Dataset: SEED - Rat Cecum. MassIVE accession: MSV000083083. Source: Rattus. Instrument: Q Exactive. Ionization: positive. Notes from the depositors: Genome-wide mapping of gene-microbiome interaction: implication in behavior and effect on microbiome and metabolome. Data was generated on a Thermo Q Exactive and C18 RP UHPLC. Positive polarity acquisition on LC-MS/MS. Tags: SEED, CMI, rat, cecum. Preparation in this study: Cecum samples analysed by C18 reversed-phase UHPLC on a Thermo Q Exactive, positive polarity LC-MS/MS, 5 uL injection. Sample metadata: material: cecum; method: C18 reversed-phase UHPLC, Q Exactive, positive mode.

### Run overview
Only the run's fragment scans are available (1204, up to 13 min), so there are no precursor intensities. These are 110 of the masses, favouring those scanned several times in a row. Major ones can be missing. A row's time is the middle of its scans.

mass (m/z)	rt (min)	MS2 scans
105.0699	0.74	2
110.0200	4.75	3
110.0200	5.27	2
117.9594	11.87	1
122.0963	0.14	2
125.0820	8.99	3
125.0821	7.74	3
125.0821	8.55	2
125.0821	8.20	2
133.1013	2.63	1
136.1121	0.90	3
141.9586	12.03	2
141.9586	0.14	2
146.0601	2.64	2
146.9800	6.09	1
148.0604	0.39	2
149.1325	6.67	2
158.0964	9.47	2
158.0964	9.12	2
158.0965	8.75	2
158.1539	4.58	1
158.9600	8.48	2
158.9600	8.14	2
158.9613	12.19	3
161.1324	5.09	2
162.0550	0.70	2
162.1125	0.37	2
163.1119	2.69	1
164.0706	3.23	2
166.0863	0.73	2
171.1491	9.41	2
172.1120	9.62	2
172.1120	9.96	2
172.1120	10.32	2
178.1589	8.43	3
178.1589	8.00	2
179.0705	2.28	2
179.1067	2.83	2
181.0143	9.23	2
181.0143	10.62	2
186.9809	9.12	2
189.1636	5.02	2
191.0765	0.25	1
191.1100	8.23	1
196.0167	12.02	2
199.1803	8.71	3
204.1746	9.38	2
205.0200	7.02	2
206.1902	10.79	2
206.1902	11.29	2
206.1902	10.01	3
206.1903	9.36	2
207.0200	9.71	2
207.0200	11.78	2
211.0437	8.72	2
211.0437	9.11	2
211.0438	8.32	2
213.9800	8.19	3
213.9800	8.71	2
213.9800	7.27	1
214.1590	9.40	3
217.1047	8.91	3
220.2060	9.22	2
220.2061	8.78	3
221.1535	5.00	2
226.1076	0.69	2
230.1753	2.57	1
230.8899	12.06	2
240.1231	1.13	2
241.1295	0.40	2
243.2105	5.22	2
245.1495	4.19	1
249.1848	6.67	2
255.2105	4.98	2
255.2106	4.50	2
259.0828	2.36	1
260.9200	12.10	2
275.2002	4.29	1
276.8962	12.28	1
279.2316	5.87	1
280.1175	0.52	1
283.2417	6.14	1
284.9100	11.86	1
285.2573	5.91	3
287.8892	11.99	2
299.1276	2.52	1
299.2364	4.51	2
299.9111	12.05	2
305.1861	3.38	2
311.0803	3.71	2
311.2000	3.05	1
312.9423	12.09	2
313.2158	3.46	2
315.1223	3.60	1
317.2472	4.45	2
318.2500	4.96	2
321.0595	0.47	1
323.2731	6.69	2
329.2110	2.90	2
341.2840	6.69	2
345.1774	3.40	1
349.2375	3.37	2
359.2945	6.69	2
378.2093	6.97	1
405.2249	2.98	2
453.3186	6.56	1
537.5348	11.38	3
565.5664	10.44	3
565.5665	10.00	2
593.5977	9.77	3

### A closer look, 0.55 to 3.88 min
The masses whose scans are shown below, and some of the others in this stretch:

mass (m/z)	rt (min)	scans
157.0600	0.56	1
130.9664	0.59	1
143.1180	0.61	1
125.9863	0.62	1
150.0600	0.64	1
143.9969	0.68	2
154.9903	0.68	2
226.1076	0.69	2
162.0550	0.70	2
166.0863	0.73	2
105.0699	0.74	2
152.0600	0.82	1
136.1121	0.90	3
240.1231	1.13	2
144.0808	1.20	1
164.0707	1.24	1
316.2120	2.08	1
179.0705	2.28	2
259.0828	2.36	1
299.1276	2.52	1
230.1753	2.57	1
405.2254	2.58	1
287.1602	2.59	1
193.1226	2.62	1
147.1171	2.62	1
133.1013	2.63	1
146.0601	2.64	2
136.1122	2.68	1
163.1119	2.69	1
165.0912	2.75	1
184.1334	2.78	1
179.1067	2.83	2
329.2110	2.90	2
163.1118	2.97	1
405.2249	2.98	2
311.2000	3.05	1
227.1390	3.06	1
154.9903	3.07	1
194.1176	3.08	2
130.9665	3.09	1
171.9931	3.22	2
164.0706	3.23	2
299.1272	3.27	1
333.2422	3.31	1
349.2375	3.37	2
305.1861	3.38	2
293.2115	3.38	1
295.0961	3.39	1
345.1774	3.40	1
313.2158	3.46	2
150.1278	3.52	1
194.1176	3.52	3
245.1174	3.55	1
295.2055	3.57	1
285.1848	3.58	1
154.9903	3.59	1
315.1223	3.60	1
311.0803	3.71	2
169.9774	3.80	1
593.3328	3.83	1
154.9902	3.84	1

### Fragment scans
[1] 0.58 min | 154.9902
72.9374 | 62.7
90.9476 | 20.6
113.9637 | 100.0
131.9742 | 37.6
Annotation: Reads as inorganic or metal-containing ion. (p = 0.80)

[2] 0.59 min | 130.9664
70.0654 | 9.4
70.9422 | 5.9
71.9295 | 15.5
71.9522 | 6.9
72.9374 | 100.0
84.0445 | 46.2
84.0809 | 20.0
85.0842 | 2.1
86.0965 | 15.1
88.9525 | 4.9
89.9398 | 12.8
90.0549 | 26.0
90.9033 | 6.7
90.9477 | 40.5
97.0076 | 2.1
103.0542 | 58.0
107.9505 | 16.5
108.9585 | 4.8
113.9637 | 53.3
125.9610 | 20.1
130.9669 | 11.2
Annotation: Probably not a sample metabolite as such: iron adduct ion, FeC2H5NO2+. (p = 0.97)

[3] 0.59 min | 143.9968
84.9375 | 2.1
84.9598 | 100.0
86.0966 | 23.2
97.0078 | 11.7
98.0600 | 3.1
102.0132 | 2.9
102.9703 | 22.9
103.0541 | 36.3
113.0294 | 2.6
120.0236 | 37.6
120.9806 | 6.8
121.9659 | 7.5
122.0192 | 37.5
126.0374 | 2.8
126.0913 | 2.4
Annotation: Reads as inorganic or metal-containing ion. This scan alone may not settle the call. (p = 0.78)

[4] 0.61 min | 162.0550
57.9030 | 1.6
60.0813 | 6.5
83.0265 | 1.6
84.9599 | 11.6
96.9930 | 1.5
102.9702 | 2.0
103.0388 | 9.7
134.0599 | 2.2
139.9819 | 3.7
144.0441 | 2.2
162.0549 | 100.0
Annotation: Ion formula C9H8NO2+; adduct and structure open.

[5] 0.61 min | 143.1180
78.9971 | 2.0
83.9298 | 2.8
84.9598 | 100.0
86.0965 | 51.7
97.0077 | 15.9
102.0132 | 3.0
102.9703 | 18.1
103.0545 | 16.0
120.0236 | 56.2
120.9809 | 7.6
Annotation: Likely formula C7H14N2O ([M+H]+, ion C7H15N2O+). Much of the strong signal is not assigned to this ion.

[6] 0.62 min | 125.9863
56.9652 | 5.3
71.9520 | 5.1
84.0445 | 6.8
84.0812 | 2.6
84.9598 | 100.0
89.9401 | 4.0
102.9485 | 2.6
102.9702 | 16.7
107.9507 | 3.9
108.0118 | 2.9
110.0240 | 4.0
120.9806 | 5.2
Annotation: Probably not a sample metabolite as such: calcium adduct ion, CaC3H4NO2+. (p = 0.65)

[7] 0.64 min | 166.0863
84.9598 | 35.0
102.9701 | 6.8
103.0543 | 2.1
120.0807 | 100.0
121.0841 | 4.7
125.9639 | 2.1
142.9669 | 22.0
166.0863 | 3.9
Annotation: Tentatively Phenylalanine, NC(Cc1ccccc1)C(=O)O or a related isomer (C9H11NO2, [M+H]+). (p = 0.68).
Chance of each structure for C9H11NO2 [M+H]+:
- Phenylalanine, NC(Cc1ccccc1)C(=O)O 0.43
- other 0.57

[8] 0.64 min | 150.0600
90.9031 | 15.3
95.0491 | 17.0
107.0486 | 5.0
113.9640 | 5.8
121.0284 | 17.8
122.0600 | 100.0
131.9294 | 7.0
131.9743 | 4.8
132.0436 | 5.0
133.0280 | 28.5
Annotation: No annotation.

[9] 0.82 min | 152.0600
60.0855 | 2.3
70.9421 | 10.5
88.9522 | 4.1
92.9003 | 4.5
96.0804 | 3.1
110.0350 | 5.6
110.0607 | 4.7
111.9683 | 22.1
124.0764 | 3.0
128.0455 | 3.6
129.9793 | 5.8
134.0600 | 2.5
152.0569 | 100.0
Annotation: Unassigned.

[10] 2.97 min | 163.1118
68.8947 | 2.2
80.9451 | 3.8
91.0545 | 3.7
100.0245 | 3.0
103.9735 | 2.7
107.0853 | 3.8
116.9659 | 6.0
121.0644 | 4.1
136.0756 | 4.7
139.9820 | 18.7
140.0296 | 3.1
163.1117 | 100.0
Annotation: Tentative composition C11H15O+. This scan alone may not settle the call.

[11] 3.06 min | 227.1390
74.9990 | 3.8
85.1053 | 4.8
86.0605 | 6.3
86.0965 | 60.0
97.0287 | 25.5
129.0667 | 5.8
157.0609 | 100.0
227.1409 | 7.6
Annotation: Tentatively pentobarbital, CCCC(C)C1(CC)C(=O)NC(=O)NC1=O (C11H18N2O3, [M+H]+). (p = 0.59).
Chance of each structure for C11H18N2O3 [M+H]+:
- pentobarbital, CCCC(C)C1(CC)C(=O)NC(=O)NC1=O 0.59
- Amobarbital, CCC1(CCC(C)C)C(=O)N=C(O)NC1=O 0.14
- 5-ethyl-5-pentan-3-yl-1,3-diazinane-2,4,6-trione, CCC(CC)C1(CC)C(=O)NC(=O)NC1=O 0.08
- other 0.19

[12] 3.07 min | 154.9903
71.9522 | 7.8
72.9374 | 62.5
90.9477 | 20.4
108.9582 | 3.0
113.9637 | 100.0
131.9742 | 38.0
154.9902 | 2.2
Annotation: Reads as inorganic or metal-containing ion. (p = 0.80)

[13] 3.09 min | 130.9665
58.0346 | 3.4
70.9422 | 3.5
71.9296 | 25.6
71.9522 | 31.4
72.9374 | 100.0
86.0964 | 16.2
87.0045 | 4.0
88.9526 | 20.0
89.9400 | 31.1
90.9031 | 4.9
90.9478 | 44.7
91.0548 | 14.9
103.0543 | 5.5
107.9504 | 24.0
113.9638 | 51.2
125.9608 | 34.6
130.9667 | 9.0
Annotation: Reads as inorganic or metal-containing ion. (p = 0.80)

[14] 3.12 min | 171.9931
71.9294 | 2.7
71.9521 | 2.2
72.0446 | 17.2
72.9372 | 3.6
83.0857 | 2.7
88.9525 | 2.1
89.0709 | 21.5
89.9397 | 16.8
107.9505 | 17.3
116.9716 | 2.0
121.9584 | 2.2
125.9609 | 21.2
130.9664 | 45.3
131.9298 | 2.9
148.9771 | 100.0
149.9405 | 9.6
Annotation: Reads as inorganic or metal-containing ion. (p = 0.80)

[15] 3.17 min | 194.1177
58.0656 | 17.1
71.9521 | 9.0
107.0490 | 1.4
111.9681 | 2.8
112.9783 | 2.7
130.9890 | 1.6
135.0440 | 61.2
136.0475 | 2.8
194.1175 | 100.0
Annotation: Likely formula C11H16NO2 ([M]+, ion C11H16NO2+). (p = 0.81).
Chance of each structure for C11H16NO2 [M]+:
- (4-carboxyphenyl)methyl-trimethylazanium, C[N+](C)(C)Cc1ccc(C(=O)O)cc1 0.48
- (3-carboxyphenyl)methyl-trimethylazanium, C[N+](C)(C)Cc1cccc(C(=O)O)c1 0.03
- other 0.49

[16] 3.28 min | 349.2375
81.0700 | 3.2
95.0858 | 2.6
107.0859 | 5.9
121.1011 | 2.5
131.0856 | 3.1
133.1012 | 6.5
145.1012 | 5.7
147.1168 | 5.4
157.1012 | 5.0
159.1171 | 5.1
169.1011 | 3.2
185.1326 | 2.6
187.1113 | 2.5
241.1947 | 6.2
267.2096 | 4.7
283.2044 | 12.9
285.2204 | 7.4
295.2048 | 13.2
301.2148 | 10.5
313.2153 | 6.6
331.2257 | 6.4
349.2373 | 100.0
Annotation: Tentatively Alfadolone, CC12CC(=O)C3C(CCC4CC(O)CCC43C)C1CCC2C(=O)CO (C21H32O4, [M+H]+). (p = 0.61).
Chance of each structure for C21H32O4 [M+H]+:
- Alfadolone, CC12CC(=O)C3C(CCC4CC(O)CCC43C)C1CCC2C(=O)CO 0.61
- CC(=O)C1(O)CCC2C3CCC4CC(O)CCC4(C)C3C(=O)CC21C 0.07
- CC12CCCCC1CCC1C2C2CC3(C(O)O2)C(C(=O)CO)CCC13 0.05
- CC12CCC(O)CC1CCC1C2C(=O)CC2(C)C1CCC(=O)C2(C)O 0.04
- other 0.23

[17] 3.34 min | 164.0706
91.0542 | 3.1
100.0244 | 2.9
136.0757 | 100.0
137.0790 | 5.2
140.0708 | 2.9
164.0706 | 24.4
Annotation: Ion formula C9H10NO2+; adduct and structure open. This scan alone may not settle the call. (p = 0.97)

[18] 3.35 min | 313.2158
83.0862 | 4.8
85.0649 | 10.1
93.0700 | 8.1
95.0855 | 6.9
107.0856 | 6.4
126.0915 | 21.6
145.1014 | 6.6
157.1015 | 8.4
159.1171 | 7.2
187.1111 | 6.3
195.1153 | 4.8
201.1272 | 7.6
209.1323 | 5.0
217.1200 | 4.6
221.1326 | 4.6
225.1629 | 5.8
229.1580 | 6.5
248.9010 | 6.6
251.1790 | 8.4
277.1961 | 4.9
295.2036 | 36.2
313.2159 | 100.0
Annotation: Ion formula C21H29O2+; adduct and structure open. (p = 1.00)

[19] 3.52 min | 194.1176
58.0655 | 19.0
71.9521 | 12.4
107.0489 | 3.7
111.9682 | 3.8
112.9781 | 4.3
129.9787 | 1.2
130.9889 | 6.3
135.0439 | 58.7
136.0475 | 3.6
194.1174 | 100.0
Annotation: Likely formula C11H16NO2 ([M]+, ion C11H16NO2+). (p = 0.81).
Chance of each structure for C11H16NO2 [M]+:
- (4-carboxyphenyl)methyl-trimethylazanium, C[N+](C)(C)Cc1ccc(C(=O)O)cc1 0.48
- (3-carboxyphenyl)methyl-trimethylazanium, C[N+](C)(C)Cc1cccc(C(=O)O)c1 0.03
- other 0.49

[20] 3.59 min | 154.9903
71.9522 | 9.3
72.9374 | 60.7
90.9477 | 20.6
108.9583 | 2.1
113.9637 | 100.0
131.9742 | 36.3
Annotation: Reads as inorganic or metal-containing ion. (p = 0.80)

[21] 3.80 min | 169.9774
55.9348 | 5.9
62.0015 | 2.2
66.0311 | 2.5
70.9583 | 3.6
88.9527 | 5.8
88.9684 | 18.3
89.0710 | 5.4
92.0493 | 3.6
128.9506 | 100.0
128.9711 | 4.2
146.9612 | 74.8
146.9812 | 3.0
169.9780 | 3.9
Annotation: Reads as inorganic or metal-containing ion. (p = 0.80)

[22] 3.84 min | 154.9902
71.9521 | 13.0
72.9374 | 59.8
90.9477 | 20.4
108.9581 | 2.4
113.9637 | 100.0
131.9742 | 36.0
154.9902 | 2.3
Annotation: Reads as inorganic or metal-containing ion. (p = 0.80)

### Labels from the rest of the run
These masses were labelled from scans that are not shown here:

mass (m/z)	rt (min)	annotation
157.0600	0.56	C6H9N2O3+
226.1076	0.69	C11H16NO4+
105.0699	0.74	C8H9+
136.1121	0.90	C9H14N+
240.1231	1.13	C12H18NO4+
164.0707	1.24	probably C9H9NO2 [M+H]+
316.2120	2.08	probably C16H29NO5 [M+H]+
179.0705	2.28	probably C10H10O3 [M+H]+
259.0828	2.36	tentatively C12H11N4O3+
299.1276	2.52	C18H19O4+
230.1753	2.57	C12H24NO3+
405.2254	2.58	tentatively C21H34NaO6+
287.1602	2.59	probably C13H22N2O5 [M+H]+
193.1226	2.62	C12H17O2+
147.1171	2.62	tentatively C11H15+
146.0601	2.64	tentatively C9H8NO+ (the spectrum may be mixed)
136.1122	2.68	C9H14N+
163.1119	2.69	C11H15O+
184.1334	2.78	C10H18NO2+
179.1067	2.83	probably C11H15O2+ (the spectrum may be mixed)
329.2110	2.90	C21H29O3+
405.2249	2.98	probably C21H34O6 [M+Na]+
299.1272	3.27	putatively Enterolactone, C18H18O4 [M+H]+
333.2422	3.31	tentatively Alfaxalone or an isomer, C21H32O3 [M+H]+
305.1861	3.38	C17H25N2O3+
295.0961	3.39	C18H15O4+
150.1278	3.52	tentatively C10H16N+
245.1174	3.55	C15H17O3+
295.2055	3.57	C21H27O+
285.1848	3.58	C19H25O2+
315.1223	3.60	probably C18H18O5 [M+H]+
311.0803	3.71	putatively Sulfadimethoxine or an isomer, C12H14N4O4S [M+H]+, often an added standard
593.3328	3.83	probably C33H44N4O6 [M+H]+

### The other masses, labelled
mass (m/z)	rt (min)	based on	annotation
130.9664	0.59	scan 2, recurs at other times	probably an iron adduct ion (perhaps background, or a peak's tail)
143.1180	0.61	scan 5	probably C7H14N2O [M+H]+ (the spectrum may be mixed)
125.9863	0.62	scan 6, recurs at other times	probably a calcium adduct ion (perhaps background, or a peak's tail)
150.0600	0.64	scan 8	no label
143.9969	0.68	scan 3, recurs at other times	probably an inorganic or metal-containing ion (perhaps background, or a peak's tail)
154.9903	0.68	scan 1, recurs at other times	probably an inorganic or metal-containing ion (perhaps background, or a peak's tail)
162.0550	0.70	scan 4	probably C9H8NO2+
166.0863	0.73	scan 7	tentatively Phenylalanine or an isomer, C9H11NO2 [M+H]+
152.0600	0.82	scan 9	no label
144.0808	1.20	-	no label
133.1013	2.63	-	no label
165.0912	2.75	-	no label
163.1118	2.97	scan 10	tentatively C11H15O+
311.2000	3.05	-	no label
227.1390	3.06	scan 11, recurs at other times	tentatively pentobarbital, C11H18N2O3 [M+H]+ (perhaps background, or a peak's tail)
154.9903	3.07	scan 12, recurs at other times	probably an inorganic or metal-containing ion (perhaps background, or a peak's tail)
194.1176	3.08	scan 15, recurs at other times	probably C11H16NO2 [M]+ (perhaps background, or a peak's tail)
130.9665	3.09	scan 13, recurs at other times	probably an inorganic or metal-containing ion (perhaps background, or a peak's tail)
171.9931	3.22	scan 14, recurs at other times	probably an inorganic or metal-containing ion (perhaps background, or a peak's tail)
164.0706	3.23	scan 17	probably C9H10NO2+
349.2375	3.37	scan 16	tentatively Alfadolone, C21H32O4 [M+H]+
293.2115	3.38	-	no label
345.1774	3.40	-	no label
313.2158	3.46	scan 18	C21H29O2+
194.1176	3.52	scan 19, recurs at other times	probably C11H16NO2 [M]+ (perhaps background, or a peak's tail)
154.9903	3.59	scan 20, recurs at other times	probably an inorganic or metal-containing ion (perhaps background, or a peak's tail)
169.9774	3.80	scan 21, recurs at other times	probably an inorganic or metal-containing ion (perhaps background, or a peak's tail)
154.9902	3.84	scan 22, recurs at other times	probably an inorganic or metal-containing ion (perhaps background, or a peak's tail)